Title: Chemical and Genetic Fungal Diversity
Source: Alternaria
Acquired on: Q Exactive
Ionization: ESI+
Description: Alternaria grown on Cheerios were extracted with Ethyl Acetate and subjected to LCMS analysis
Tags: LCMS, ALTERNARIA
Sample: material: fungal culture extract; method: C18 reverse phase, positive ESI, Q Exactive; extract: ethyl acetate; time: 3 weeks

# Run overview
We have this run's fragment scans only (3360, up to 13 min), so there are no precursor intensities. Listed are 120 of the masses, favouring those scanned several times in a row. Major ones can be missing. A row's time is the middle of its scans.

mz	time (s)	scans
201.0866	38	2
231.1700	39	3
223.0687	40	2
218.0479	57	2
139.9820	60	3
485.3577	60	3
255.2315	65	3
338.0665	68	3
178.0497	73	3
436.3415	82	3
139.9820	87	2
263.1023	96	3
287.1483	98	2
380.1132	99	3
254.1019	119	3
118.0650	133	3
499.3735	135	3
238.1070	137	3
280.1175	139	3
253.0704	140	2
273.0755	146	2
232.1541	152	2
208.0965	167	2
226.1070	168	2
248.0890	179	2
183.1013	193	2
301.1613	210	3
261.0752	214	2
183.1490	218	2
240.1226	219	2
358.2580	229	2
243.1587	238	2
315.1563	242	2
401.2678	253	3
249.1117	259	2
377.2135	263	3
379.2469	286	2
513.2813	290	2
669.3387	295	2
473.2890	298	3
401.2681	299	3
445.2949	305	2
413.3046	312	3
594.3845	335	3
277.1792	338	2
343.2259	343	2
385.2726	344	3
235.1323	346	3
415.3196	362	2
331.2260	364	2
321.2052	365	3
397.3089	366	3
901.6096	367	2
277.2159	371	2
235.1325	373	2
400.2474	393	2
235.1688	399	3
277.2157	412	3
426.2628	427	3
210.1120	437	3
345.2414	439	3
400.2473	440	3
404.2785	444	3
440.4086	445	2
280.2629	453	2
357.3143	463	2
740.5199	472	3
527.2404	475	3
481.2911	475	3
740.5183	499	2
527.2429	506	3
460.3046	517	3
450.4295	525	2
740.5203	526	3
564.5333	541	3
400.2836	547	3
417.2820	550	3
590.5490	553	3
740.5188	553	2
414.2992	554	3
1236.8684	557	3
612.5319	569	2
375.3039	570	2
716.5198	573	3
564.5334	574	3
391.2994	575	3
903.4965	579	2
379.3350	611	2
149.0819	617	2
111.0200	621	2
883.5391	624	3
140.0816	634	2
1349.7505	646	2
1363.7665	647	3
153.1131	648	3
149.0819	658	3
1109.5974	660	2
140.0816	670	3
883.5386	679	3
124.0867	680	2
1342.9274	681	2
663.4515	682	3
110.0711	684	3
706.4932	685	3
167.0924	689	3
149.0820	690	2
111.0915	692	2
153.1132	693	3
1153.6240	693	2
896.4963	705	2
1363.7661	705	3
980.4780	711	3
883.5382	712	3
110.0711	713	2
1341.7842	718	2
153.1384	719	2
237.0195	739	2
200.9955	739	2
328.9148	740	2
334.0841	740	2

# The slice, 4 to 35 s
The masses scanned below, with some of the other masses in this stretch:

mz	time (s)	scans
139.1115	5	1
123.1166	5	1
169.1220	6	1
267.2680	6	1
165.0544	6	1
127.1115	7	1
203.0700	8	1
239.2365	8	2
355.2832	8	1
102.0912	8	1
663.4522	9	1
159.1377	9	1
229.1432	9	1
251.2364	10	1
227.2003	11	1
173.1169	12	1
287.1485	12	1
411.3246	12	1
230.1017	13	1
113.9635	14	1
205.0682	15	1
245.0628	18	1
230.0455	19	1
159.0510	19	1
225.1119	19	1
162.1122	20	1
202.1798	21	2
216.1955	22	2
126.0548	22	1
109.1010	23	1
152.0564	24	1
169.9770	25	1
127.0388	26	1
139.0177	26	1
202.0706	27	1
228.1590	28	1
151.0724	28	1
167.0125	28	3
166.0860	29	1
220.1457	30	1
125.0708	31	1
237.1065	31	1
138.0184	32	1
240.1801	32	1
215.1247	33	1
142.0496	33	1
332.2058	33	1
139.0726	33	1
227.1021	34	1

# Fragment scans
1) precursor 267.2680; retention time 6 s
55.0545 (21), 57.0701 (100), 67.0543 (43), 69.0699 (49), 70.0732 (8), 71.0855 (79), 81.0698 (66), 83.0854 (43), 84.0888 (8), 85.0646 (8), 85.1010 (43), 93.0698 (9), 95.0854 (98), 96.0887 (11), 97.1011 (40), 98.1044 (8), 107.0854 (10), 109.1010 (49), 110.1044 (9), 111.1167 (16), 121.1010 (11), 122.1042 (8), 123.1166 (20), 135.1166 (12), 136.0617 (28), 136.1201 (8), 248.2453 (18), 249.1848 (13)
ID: Likely formula C18H34O ([M+H]+, ion C18H35O+). Estimated probability 0.70.
Peak formulas, by exact mass: 55.0545 C4H7+; 57.0701 C4H9+; 67.0543 C5H7+; 69.0699 C5H9+ (loss of C13H26O); 71.0855 C5H11+ (loss of C13H24O); 81.0698 C6H9+ (loss of C12H26O); 83.0854 C6H11+ (loss of C12H24O); 85.0646 C5H9O+ (loss of C13H26); 85.1010 C6H13+ (loss of C12H22O); 93.0698 C7H9+; 95.0854 C7H11+ (loss of C11H24O); 97.1011 C7H13+ (loss of C11H22O); 107.0854 C8H11+; 109.1010 C8H13+ (loss of C10H22O); 111.1167 C8H15+ (loss of C10H20O); 121.1010 C9H13+; 123.1166 C9H15+ (loss of C9H20O); 135.1166 C10H15+
Possible structures for C18H34O [M+H]+ (probability): octadec-1-yn-3-ol, C#CC(O)CCCCCCCCCCCCCCC 5%; octadec-1-en-5-one, C=CCCC(=O)CCCCCCCCCCCCC 5%; octadec-17-en-6-one, C=CCCCCCCCCCCC(=O)CCCCC 4%; not listed 86%

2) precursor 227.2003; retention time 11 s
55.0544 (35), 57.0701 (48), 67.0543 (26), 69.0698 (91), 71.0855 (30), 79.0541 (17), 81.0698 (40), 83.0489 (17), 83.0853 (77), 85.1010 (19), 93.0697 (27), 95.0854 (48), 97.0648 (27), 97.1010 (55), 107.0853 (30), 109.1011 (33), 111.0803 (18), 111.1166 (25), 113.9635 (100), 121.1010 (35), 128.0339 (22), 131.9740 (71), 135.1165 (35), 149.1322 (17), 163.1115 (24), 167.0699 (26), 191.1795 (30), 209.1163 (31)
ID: Likely formula C14H26O2 ([M+H]+, ion C14H27O2+). Estimated probability 0.77.
Peak formulas, by exact mass: 55.0544 C4H7+ (loss of C10H20O2); 57.0701 C4H9+ (loss of C10H18O2); 67.0543 C5H7+ (loss of C9H20O2); 69.0698 C5H9+ (loss of C9H18O2); 71.0855 C5H11+ (loss of C9H16O2); 79.0541 C6H7+; 81.0698 C6H9+ (loss of C8H18O2); 83.0489 C5H7O+ (loss of C9H20O); 83.0853 C6H11+ (loss of C8H16O2); 85.1010 C6H13+ (loss of C8H14O2); 93.0697 C7H9+; 95.0854 C7H11+ (loss of C7H16O2); 97.0648 C6H9O+ (loss of C8H18O); 97.1010 C7H13+ (loss of C7H14O2); 107.0853 C8H11+; 109.1011 C8H13+ (loss of C6H14O2); 111.0803 C7H11O+ (loss of C7H16O); 111.1166 C8H15+ (loss of C6H12O2); 121.1010 C9H13+; 149.1322 C11H17+; 191.1795 C14H23+ (loss of 2 H2O)

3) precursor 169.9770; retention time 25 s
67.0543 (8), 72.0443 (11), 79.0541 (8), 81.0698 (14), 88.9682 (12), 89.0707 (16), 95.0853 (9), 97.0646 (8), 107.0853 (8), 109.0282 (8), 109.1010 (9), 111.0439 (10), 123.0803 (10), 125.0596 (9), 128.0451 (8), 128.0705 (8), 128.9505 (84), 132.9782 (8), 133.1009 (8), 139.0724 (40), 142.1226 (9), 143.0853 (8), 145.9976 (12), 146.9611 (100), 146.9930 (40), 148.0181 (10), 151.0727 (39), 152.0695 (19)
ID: Reads as iron adduct ion (FeC4H6N2O2+). Estimated probability 0.95.

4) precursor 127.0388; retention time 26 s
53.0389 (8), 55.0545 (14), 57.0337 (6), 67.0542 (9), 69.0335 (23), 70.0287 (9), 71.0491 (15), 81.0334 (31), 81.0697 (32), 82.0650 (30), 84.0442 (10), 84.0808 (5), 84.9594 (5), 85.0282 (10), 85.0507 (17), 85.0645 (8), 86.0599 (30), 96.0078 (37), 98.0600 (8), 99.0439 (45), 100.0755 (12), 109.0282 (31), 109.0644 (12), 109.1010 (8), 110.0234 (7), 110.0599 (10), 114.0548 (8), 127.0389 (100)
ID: Losses from the precursor: H2O to 109.0282, CO to 99.0439, C2H2O to 85.0282, CH2O2 to 81.0334. Low-mass fragments fit 109.0282 C6H5O2+, 99.0439 C5H7O2+, 96.0078 C4H2NO2+, 85.0282 C4H5O2+, 81.0334 C5H5O+, 71.0491 C4H7O+, 70.0287 C3H4NO+, 69.0335 C4H5O+, 67.0542 C5H7+, 57.0337 C3H5O+, 55.0545 C4H7+, 53.0389 C4H5+.

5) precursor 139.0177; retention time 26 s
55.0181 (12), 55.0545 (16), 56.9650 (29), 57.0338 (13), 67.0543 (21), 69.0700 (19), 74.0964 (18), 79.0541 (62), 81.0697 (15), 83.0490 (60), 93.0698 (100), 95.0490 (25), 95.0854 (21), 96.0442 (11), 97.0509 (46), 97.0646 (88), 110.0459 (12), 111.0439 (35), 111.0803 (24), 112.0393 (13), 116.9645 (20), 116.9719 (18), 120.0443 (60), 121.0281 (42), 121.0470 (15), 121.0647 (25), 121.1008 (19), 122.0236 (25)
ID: Low-mass fragments fit 57.0338 C3H5O+, 55.0545 C4H7+.

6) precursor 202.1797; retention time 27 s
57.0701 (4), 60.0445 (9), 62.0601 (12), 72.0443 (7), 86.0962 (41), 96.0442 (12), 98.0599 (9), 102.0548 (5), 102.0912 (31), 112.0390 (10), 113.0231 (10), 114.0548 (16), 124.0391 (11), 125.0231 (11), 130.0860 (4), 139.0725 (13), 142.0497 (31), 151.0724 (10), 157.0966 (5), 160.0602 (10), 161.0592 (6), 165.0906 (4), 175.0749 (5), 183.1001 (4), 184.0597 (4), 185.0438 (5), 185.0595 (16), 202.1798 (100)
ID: Best ion formula, uncertain: C11H24NO2+.

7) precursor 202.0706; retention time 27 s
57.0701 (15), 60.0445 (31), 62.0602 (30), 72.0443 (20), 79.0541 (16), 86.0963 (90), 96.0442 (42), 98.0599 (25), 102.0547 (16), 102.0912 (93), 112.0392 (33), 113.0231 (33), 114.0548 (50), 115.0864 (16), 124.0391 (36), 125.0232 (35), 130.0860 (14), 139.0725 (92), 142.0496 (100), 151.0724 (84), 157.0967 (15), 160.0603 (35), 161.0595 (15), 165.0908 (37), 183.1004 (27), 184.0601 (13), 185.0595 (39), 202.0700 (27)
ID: Best ion formula, uncertain: C8H12NO5+. Estimated probability 0.79.
Peak formulas, by exact mass: 57.0701 C4H9+ (loss of C4H3NO5); 60.0445 C2H6NO+ (loss of C6H6O4); 62.0602 C2H8NO+ (loss of C6H4O4); 72.0443 C3H6NO+ (loss of C5H6O4); 79.0541 C6H7+ (loss of C2H5NO5); 86.0963 C5H12N+ (loss of C3O5); 96.0442 C5H6NO+ (loss of C3H6O4); 98.0599 C5H8NO+ (loss of C3H4O4); 102.0547 C4H8NO2+ (loss of C4H4O3); 102.0912 C5H12NO+ (loss of C3O4); 112.0392 C5H6NO2+ (loss of C3H6O3); 113.0231 C5H5O3+ (loss of C3H7NO2); 114.0548 C5H8NO2+ (loss of C3H4O3); 124.0391 C6H6NO2+ (loss of C2H6O3); 125.0232 C6H5O3+ (loss of C2H7NO2); 130.0860 C6H12NO2+ (loss of C2O3); 142.0496 C6H8NO3+ (loss of C2H4O2); 160.0603 C6H10NO4+ (loss of C2H2O); 184.0601 C8H10NO4+ (loss of H2O); 202.0700 precursor
Possible structures for C8H13NO6 [M+H-H2O]+ (probability): CC(=O)NC1C(=O)OC(CO)C(O)C1O 17%; not listed 83%

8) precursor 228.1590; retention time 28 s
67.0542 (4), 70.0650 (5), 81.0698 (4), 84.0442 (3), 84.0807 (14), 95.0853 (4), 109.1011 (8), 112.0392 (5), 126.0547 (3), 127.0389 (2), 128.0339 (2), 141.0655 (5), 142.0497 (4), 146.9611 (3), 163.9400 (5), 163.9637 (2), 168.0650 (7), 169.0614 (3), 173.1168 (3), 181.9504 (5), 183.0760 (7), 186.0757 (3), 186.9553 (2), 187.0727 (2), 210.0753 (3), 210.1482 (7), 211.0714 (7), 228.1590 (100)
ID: Best ion formula, uncertain: C12H22NO3+. This scan alone may not settle the call. Estimated probability 0.88.
Peak formulas, by exact mass: 67.0542 C5H7+ (loss of C7H15NO3); 70.0650 C4H8N+ (loss of C8H14O3); 81.0698 C6H9+ (loss of C6H13NO3); 84.0442 C4H6NO+ (loss of C8H16O2); 84.0807 C5H10N+ (loss of C7H12O3); 95.0853 C7H11+ (loss of C5H11NO3); 109.1011 C8H13+ (loss of C4H9NO3); 112.0392 C5H6NO2+ (loss of C7H16O); 126.0547 C6H8NO2+ (loss of C6H14O); 127.0389 C6H7O3+ (loss of C6H15N); 128.0339 C5H6NO3+ (loss of C7H16); 142.0497 C6H8NO3+ (loss of C6H14); 173.1168 C9H17O3+ (loss of C3H5N); 210.1482 C12H20NO2+ (loss of H2O); 228.1590 precursor

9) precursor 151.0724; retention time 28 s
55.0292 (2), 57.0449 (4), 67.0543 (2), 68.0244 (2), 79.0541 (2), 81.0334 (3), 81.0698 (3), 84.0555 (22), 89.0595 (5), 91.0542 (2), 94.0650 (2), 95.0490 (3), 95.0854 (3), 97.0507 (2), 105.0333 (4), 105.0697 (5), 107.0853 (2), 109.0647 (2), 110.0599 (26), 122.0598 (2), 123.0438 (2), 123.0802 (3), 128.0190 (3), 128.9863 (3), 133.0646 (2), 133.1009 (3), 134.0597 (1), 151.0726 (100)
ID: Composition C7H12NaO2+; not identified further. Another ion of the same compound would help confirm this.

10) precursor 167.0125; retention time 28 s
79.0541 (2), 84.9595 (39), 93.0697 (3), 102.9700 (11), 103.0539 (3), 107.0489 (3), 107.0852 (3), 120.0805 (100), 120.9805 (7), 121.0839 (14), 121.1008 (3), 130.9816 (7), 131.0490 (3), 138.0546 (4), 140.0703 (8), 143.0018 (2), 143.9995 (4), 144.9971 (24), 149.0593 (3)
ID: Reads as inorganic or metal-containing ion. This scan alone may not settle the call. Estimated probability 0.78.

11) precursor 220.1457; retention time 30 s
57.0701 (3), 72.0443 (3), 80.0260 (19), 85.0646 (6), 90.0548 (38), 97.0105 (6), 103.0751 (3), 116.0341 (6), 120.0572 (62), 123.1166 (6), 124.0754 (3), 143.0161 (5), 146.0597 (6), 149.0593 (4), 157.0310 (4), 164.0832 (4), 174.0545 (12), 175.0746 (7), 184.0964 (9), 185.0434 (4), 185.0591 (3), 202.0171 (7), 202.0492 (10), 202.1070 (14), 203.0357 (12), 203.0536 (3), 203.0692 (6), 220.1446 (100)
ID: Likely formula C11H22ClNO ([M+H]+, ion C11H23ClNO+).

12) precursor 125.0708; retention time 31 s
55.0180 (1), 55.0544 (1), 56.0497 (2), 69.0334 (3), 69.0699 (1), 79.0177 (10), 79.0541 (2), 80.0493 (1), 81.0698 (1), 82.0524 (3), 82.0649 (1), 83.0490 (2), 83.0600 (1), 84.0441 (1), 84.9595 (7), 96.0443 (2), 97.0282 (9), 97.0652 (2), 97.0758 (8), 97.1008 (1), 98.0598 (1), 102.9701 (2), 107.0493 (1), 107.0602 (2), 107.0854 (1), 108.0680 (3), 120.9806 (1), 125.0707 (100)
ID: Likely formula C6H8N2O ([M+H]+, ion C6H9N2O+). Estimated probability 0.81.
Peak formulas, by exact mass: 55.0180 C3H3O+ (loss of C3H6N2); 55.0544 C4H7+ (loss of C2H2N2O); 56.0497 C3H6N+ (loss of C3H3NO); 69.0334 C4H5O+ (loss of C2H4N2); 69.0699 C5H9+ (loss of CN2O); 79.0177 C5H3O+ (loss of CH6N2); 80.0493 C5H6N+ (loss of CH3NO); 82.0649 C5H8N+ (loss of HNCO); 83.0490 C5H7O+ (loss of CH2N2); 83.0600 C4H7N2+ (loss of C2H2O); 84.0441 C4H6NO+ (loss of C2H3N); 96.0443 C5H6NO+ (loss of CH3N); 97.0758 C5H9N2+ (loss of CO); 98.0598 C5H8NO+ (loss of HCN); 107.0602 C6H7N2+ (loss of H2O); 108.0680 C6H8N2+•; 125.0707 precursor

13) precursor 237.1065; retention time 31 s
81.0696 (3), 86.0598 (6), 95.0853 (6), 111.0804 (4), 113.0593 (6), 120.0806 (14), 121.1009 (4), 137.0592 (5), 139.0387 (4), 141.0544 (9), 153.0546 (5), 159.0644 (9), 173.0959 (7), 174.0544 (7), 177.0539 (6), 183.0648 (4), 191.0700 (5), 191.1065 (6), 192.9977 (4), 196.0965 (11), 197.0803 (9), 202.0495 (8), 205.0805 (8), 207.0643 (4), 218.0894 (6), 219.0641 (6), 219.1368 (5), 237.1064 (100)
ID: Losses from the precursor: CH4O to 205.0805. Low-mass fragments fit 121.1009 C9H13+, 120.0806 C8H10N+, 111.0804 C7H11O+, 95.0853 C7H11+, 86.0598 C4H8NO+, 81.0696 C6H9+. Commonly read as 120.0806 (phenylalanine immonium), though other structures fit.

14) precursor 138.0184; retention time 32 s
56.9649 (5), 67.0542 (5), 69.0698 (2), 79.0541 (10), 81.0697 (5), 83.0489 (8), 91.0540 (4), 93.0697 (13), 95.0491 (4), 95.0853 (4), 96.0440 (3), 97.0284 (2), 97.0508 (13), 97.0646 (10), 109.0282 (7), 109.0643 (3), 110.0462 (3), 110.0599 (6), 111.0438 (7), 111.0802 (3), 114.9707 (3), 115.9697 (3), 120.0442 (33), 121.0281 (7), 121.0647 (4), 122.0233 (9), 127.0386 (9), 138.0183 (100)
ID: Best ion formula, uncertain: C6H4NO3+. Possibly formed in the source.

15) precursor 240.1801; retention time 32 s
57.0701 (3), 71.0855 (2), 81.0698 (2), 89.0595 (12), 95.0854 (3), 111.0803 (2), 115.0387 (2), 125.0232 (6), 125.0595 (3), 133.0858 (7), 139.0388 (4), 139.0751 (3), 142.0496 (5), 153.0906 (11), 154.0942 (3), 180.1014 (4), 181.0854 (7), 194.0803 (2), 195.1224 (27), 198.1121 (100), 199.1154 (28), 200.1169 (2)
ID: Best ion formula, uncertain: C10H26NO5+. This scan alone may not settle the call. Some main peaks are unassigned, so the spectrum may be mixed.

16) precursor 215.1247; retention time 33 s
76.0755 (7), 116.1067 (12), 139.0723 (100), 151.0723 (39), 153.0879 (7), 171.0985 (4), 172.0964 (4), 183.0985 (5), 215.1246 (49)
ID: [M+H]+ of C7H14N6O2; best candidate, uncertain: 2-N,4-N-bis(methoxymethyl)-1,3,5-triazine-2,4,6-triamine, COCNc1nc(N)nc(NCOC)n1. Estimated probability 0.67.
Peak formulas, by exact mass: 76.0755 C3H10NO+ (loss of C4H5N5O); 183.0985 C6H11N6O+ (loss of CH4O); 215.1246 precursor
Possible structures for C7H14N6O2 [M+H]+ (probability): 2-N,4-N-bis(methoxymethyl)-1,3,5-triazine-2,4,6-triamine, COCNc1nc(N)nc(NCOC)n1 67%; 2-N,2-N-bis(methoxymethyl)-1,3,5-triazine-2,4,6-triamine, COCN(COC)c1nc(N)nc(N)n1 10%; not listed 23%

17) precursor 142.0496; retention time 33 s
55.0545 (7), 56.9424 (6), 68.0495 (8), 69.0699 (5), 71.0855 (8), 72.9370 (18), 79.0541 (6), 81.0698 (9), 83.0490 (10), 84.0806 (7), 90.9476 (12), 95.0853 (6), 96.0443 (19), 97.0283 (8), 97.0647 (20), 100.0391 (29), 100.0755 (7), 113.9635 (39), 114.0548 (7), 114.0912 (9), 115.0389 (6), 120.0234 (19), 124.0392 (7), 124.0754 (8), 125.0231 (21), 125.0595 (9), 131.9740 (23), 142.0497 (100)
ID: Composition C6H8NO3+; not identified further. This scan alone may not settle the call.

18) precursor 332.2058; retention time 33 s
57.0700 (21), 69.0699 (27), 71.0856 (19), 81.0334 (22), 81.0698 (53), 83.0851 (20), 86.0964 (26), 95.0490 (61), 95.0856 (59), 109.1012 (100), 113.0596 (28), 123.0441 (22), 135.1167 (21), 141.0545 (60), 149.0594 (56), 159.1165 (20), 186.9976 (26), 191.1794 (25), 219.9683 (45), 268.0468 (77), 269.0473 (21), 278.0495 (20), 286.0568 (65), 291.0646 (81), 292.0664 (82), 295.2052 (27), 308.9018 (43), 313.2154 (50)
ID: Best ion formula, uncertain: C16H30NO6+. This scan alone may not settle the call. Estimated probability 0.77.
Peak formulas, by exact mass: 57.0700 C4H9+; 69.0699 C5H9+; 71.0856 C5H11+; 81.0334 C5H5O+; 81.0698 C6H9+; 83.0851 C6H11+; 95.0490 C6H7O+; 95.0856 C7H11+; 109.1012 C8H13+; 113.0596 C6H9O2+; 123.0441 C7H7O2+; 135.1167 C10H15+ (loss of C6H15NO6); 141.0545 C7H9O3+ (loss of C9H21NO3); 149.0594 C9H9O2+; 159.1165 C12H15+; 191.1794 C14H23+ (loss of C2H7NO6)

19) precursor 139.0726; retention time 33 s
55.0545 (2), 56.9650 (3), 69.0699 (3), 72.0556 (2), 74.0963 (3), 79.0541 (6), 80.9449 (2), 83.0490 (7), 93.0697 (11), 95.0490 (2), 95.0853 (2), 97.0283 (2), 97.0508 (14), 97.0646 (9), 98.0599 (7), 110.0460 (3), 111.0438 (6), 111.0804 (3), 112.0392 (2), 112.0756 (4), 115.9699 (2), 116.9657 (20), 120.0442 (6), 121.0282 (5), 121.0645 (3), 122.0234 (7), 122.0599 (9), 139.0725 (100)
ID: Composition C4H7N6+; not identified further. This scan alone may not settle the call.

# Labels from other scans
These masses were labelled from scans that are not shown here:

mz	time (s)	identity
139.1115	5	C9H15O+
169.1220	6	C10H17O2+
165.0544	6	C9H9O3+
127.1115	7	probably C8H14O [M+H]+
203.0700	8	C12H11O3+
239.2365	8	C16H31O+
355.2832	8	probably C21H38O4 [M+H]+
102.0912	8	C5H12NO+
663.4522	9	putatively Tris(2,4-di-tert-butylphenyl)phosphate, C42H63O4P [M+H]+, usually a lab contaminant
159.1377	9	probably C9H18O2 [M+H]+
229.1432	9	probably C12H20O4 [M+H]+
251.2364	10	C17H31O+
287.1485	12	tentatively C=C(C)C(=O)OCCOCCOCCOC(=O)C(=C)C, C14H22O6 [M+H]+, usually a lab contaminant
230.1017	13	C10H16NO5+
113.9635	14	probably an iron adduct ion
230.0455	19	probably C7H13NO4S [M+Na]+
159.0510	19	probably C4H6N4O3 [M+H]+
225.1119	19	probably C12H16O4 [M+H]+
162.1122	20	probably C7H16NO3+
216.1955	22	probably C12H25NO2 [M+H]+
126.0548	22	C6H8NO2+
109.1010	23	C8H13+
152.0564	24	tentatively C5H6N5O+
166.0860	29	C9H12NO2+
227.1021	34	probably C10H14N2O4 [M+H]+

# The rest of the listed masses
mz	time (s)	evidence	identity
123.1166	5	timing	probably [M+H-2H2O]+ of the molecule that gives 159.1377 (C9H18O2)
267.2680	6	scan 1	probably C18H34O [M+H]+
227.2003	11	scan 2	probably C14H26O2 [M+H]+
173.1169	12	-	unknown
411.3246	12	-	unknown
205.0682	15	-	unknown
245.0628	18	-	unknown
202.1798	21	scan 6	tentatively C11H24NO2+
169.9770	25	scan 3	probably an iron adduct ion
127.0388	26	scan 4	unknown
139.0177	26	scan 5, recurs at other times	unknown (perhaps background, or a peak's tail)
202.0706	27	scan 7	tentatively C8H12NO5+
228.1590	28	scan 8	tentatively C12H22NO3+
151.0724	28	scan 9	probably C7H12NaO2+
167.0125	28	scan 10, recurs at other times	probably an inorganic or metal-containing ion (perhaps background, or a peak's tail)
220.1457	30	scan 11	probably C11H22ClNO [M+H]+
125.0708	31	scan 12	probably C6H8N2O [M+H]+
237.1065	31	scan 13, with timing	probably [M+Na]+ of the molecule that gives 215.1247 (C7H14N6O2), usually a lab contaminant
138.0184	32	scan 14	tentatively C6H4NO3+
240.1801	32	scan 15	tentatively C10H26NO5+ (the spectrum may be mixed)
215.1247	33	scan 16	tentatively 2-N,4-N-bis(methoxymethyl)-1,3,5-triazine-2,4,6-triamine, C7H14N6O2 [M+H]+, usually a lab contaminant
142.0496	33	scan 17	probably C6H8NO3+
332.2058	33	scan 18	tentatively C16H30NO6+
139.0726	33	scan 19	probably C4H7N6+

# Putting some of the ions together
- At 9 s, 2 masses probably come from one molecule, C9H18O2: 159.1377 [M+H]+ and 123.1166 [M+H-2H2O]+.
- At 33 s, 2 masses probably come from one molecule, tentatively 2-N,4-N-bis(methoxymethyl)-1,3,5-triazine-2,4,6-triamine (C7H14N6O2), usually a lab contaminant: 215.1247 [M+H]+ and 237.1065 [M+Na]+.